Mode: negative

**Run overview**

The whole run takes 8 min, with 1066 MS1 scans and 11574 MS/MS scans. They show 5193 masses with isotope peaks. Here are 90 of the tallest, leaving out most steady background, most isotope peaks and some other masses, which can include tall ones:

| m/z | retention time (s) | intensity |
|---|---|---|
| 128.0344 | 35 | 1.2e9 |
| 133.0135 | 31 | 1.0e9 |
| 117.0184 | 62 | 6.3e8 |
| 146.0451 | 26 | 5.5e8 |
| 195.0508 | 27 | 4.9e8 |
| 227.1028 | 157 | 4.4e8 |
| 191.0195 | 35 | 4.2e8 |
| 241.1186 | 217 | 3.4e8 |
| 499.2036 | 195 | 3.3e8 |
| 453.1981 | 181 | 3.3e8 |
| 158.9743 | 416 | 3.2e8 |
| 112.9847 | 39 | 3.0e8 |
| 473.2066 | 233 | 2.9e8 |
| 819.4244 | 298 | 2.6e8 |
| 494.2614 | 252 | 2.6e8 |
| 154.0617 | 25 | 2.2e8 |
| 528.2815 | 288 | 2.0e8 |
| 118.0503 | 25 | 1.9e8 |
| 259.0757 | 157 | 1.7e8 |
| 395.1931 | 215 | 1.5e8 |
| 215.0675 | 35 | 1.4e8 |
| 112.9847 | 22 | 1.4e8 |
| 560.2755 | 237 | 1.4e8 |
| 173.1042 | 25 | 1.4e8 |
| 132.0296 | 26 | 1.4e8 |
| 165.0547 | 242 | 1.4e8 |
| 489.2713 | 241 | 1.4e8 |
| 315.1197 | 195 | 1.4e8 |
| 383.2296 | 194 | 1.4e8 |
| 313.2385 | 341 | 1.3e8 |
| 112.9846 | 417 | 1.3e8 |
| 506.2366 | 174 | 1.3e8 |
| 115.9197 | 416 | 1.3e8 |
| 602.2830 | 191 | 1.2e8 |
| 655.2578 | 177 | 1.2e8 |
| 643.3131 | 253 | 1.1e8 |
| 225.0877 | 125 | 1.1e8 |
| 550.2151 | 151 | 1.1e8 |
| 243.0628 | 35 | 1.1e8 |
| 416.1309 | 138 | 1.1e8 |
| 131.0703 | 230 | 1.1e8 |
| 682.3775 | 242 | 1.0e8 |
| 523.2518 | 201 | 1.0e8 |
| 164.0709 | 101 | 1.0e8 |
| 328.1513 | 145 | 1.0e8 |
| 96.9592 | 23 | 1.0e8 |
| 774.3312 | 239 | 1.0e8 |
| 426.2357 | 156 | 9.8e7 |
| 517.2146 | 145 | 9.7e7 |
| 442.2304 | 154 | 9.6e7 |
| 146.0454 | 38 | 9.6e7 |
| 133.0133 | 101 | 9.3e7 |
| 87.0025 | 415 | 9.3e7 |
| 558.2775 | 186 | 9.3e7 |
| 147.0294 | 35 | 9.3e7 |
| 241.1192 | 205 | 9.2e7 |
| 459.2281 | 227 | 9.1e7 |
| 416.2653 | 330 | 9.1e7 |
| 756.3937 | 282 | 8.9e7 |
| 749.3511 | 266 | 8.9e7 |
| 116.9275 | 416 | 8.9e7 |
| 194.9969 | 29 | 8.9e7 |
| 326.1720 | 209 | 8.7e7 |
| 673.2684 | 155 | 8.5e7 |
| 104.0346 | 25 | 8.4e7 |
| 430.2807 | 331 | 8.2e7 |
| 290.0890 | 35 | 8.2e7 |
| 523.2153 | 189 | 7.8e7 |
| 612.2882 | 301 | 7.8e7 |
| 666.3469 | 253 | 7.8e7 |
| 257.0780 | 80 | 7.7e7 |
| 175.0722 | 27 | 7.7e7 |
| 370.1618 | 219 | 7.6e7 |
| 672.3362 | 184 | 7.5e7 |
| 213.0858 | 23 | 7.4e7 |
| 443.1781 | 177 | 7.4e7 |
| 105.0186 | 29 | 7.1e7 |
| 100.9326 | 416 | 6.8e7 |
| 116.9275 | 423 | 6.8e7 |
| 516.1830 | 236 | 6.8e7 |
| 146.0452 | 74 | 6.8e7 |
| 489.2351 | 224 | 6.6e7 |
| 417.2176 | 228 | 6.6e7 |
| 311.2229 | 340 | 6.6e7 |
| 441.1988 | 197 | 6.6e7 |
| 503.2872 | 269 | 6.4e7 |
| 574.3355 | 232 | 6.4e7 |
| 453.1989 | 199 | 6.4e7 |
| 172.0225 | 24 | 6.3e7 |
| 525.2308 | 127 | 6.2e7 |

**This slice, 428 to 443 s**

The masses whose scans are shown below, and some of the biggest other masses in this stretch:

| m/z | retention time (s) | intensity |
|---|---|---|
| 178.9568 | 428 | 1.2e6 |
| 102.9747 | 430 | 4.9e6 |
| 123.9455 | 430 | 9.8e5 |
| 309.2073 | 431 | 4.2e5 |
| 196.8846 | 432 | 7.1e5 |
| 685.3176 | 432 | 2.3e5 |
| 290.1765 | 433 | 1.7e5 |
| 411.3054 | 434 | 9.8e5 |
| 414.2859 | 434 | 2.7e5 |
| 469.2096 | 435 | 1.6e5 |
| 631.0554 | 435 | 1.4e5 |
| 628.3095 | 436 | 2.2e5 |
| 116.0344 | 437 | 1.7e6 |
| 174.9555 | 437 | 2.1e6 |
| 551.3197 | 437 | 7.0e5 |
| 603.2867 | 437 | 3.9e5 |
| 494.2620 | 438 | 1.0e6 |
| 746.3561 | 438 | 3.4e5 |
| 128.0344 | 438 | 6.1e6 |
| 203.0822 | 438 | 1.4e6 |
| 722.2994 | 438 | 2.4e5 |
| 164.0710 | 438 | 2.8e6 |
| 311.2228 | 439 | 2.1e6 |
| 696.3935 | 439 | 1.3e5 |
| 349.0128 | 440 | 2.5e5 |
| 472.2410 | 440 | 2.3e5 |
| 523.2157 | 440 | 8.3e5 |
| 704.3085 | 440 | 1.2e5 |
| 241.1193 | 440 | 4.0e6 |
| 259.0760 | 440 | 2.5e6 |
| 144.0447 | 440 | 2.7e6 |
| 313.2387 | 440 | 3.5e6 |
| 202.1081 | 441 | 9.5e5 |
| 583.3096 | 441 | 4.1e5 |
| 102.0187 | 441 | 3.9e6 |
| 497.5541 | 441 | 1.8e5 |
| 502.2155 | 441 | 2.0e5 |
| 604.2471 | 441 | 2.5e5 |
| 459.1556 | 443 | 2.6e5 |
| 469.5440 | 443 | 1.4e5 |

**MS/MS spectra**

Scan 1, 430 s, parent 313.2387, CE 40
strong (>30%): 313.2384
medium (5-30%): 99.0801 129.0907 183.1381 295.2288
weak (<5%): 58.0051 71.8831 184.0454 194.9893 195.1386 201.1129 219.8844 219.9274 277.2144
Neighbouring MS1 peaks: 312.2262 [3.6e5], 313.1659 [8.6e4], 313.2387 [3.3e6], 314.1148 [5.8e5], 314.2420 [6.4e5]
C18H34O4, [M-H]-: FA 18:1;O2 or an isomer (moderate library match). The places of the oxygens and of any double bond are not determined.
Peaks:
- 313.2384 C18H33O4- (precursor)
- 277.2144 C18H29O2- (loss of 2 H2O)
- 195.1386 C12H19O2-
- 183.1381 C11H19O2-
- 129.0907 C7H13O2-
- 99.0801 C6H11O-

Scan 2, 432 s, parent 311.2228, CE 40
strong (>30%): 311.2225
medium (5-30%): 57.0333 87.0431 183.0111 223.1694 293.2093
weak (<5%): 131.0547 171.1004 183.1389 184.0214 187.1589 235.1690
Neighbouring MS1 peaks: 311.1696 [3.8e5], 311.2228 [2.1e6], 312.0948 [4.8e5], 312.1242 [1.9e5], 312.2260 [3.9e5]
Ion formula C18H31O4-; adduct and structure open.
Peaks:
- 311.2225 C18H31O4- (precursor)
- 293.2093 C18H29O3- (loss of H2O)
- 235.1690 C15H23O2- (loss of C3H8O2)
- 223.1694 C14H23O2- (loss of C4H8O2)
- 183.1389 C11H19O2-
- 171.1004 C9H15O3-
- 87.0431 C4H7O2-
- 57.0333 C3H5O-

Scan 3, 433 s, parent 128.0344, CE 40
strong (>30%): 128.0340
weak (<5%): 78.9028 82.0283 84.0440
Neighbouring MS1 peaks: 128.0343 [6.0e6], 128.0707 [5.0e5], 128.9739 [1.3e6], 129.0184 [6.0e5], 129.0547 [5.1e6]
Ion formula C5H6NO3-; adduct and structure open. May be an in-source fragment.
Peaks:
- 128.0340 C5H6NO3- (precursor)
- 84.0440 C4H6NO- (loss of CO2)
- 82.0283 C4H4NO- (loss of CH2O2)

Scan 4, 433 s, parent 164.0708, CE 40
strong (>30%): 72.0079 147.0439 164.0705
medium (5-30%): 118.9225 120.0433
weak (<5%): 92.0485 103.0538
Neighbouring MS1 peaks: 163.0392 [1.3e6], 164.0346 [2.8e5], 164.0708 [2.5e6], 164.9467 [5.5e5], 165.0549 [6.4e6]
Ion formula C9H10NO2-; adduct and structure open. May be an in-source fragment.
Peaks:
- 164.0705 C9H10NO2- (precursor)
- 147.0439 C9H7O2- (loss of NH3)
- 120.0433 C7H6NO- (loss of C2H4O)
- 103.0538 C8H7- (loss of CH3NO2)
- 72.0079 C2H2NO2- (loss of C7H8)

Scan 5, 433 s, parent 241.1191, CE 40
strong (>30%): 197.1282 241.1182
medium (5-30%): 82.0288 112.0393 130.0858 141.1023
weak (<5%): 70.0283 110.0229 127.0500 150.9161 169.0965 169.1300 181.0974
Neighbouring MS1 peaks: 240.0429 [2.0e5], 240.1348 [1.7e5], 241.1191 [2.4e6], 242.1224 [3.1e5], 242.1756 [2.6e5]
Likely formula C11H18N2O4 ([M-H]-, ion C11H17N2O4-). Class: Carboxylic acids and derivatives.
Chance of each structure for C11H18N2O4 [M-H]-:
- Pyroglutamylleucine, CC(C)CC(NC(=O)C1CCC(=O)N1)C(=O)O (0.41)
- PyroglutamylIsoleucine, CCC(C)C(NC(=O)C1CCC(=O)N1)C(=O)O (0.28)
- 2-[(5-oxopyrrolidine-2-carbonyl)amino]hexanoic acid, CCCCC(NC(=O)C1CCC(=O)N1)C(=O)O (0.05)
- other (0.26)
Peaks:
- 241.1182 C11H17N2O4- (precursor)
- 197.1282 C10H17N2O2- (loss of CO2)
- 169.0965 C8H13N2O2- (loss of C3H4O2)
- 141.1023 C7H13N2O-
- 130.0858 C6H12NO2-
- 127.0500 C5H7N2O2-
- 112.0393 C5H6NO2-
- 82.0288 C4H4NO-

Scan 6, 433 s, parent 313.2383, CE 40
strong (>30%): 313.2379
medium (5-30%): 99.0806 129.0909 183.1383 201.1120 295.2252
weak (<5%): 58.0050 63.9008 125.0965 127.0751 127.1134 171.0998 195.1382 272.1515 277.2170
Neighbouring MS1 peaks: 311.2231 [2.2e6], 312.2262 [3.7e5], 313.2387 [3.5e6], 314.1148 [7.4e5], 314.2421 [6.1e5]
Tentative: FA 18:1;O2 (C18H34O4, [M-H]-).
Peaks:
- 313.2379 C18H33O4- (precursor)
- 295.2252 C18H31O3- (loss of H2O)
- 277.2170 C18H29O2- (loss of 2 H2O)
- 195.1382 C12H19O2-
- 183.1383 C11H19O2-
- 129.0909 C7H13O2-
- 127.0751 C7H11O2-
- 99.0806 C6H11O-

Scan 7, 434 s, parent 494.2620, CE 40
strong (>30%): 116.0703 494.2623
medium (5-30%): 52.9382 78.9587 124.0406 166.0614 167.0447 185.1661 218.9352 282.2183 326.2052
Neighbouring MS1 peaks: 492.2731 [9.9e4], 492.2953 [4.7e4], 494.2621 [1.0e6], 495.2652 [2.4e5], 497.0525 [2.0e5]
Likely formula C23H37N5O7 ([M-H]-, ion C23H36N5O7-).
Peaks:
- 494.2623 C23H36N5O7- (precursor)
- 326.2052 C16H28N3O4-
- 167.0447 C7H7N2O3-
- 166.0614 C7H8N3O2-
- 124.0406 C6H6NO2-
- 116.0703 C5H10NO2-

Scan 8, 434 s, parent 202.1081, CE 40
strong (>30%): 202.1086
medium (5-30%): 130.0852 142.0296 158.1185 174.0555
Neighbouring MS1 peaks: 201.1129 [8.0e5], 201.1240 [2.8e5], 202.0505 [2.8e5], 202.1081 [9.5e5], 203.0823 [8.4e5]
Ion formula probably C9H16NO4-.
Peaks:
- 202.1086 C9H16NO4- (precursor)
- 158.1185 C8H16NO2- (loss of CO2)
- 130.0852 C6H12NO2- (loss of C3H4O2)

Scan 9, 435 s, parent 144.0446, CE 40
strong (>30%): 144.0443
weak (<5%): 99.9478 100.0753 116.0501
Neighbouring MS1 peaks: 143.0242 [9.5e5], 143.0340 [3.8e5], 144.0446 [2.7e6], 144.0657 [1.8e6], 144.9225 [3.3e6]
Likely formula C9H7NO ([M-H]-, ion C9H6NO-).

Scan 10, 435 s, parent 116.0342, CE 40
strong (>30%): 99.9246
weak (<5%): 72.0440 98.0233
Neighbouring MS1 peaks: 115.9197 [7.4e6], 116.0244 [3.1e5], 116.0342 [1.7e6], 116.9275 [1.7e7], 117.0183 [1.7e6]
Likely formula C4H7NO3 ([M-H]-, ion C4H6NO3-). The spectrum may be mixed.

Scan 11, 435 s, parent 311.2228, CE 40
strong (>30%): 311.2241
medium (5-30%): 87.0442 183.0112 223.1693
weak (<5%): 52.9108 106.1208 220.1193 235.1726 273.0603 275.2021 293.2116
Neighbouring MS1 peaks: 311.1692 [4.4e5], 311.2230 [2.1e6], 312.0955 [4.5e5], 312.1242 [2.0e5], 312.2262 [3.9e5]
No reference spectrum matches. No confident formula. Mass differences fit H2O to 293.2116. Fragments with one fitting formula: 87.0442 C4H7O2-.

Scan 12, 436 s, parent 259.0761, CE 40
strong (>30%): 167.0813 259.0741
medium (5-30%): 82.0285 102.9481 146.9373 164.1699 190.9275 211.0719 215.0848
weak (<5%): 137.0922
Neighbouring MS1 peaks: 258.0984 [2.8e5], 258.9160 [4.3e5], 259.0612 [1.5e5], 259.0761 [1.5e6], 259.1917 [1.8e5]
Ion formula C10H15N2O4S-; adduct and structure open.

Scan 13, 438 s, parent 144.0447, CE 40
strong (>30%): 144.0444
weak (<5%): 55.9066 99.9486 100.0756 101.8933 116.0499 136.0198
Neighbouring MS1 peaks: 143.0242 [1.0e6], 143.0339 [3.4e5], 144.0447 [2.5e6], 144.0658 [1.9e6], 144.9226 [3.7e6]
Likely formula C9H7NO ([M-H]-, ion C9H6NO-).

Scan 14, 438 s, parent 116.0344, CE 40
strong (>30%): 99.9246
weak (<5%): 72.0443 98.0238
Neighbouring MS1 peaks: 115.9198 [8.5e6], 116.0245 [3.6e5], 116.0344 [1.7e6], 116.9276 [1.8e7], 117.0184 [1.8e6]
Likely formula C4H7NO3 ([M-H]-, ion C4H6NO3-). The spectrum may be mixed.

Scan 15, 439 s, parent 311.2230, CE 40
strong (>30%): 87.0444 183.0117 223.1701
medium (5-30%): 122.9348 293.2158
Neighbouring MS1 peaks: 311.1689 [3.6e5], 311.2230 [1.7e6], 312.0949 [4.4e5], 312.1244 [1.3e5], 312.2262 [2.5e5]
Ion formula C18H31O4-; adduct and structure open.

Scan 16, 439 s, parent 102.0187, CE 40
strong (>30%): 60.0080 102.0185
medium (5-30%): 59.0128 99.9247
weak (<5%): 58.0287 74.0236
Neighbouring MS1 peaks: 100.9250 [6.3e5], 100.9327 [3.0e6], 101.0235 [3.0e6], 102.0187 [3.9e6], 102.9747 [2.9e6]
Ion formula probably C3H4NO3-.
Peaks:
- 102.0185 C3H4NO3- (precursor)
- 74.0236 C2H4NO2- (loss of CO)
- 60.0080 CH2NO2- (loss of C2H2O)
- 59.0128 C2H3O2- (loss of HNCO)

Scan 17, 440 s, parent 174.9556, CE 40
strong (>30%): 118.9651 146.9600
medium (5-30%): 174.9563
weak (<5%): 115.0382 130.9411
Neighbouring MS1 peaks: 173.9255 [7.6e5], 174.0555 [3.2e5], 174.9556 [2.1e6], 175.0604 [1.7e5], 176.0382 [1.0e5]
Reads as inorganic or metal-containing ion. A better scan would help confirm this.

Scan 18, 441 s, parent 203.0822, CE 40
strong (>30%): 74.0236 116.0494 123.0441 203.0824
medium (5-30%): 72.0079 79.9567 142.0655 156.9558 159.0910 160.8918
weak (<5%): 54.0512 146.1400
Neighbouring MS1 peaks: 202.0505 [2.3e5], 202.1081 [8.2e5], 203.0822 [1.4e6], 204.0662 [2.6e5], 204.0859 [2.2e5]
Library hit: Tryptophan; C11H12N2O2; [M-H]-; NC(Cc1c[nH]c2ccccc12)C(=O)O.
Peaks:
- 203.0824 C11H11N2O2- (precursor)
- 159.0910 C10H11N2- (loss of CO2)
- 142.0655 C10H8N- (loss of CH3NO2)
- 116.0494 C8H6N- (*c1c[nH]c2ccccc12)
- 74.0236 C2H4NO2- glycinate
- 72.0079 C2H2NO2-

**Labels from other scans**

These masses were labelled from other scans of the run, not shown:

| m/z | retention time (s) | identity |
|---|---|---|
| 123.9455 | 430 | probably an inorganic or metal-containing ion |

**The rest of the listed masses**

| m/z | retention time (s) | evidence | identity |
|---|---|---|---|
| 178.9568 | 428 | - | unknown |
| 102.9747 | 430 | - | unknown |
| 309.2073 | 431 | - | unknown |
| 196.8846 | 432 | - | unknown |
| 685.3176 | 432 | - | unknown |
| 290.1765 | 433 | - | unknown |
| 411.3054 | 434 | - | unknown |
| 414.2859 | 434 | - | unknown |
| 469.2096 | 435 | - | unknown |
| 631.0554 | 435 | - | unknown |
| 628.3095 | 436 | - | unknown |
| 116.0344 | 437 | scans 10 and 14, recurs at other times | probably C4H7NO3 [M-H]- (the spectrum may be mixed) (perhaps background, or a peak's tail) |
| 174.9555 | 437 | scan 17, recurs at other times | probably an inorganic or metal-containing ion (perhaps background, or a peak's tail) |
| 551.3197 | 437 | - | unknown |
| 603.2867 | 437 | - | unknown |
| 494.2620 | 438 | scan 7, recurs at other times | probably C23H37N5O7 [M-H]- (perhaps background, or a peak's tail) |
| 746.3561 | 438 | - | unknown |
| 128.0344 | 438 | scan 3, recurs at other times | C5H6NO3- (perhaps background, or a peak's tail) |
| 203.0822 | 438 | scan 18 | putatively Tryptophan, C11H12N2O2 [M-H]- |
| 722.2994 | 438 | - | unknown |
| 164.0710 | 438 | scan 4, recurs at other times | C9H10NO2- (perhaps background, or a peak's tail) |
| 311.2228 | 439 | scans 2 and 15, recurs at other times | C18H31O4- (perhaps background, or a peak's tail) |
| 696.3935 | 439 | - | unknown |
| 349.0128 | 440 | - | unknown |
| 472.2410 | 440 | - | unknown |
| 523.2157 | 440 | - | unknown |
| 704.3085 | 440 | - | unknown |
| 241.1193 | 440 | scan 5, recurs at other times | probably C11H18N2O4 [M-H]- (perhaps background, or a peak's tail) |
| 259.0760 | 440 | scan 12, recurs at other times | probably C10H15N2O4S- (perhaps background, or a peak's tail) |
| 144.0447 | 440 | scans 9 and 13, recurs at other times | probably C9H7NO [M-H]- (perhaps background, or a peak's tail) |
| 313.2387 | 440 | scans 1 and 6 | tentatively FA 18:1;O2 or an isomer, C18H34O4 [M-H]- |
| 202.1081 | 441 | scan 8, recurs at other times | tentatively C9H16NO4- (perhaps background, or a peak's tail) |
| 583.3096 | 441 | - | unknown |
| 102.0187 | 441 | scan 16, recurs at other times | tentatively C3H4NO3- (perhaps background, or a peak's tail) |
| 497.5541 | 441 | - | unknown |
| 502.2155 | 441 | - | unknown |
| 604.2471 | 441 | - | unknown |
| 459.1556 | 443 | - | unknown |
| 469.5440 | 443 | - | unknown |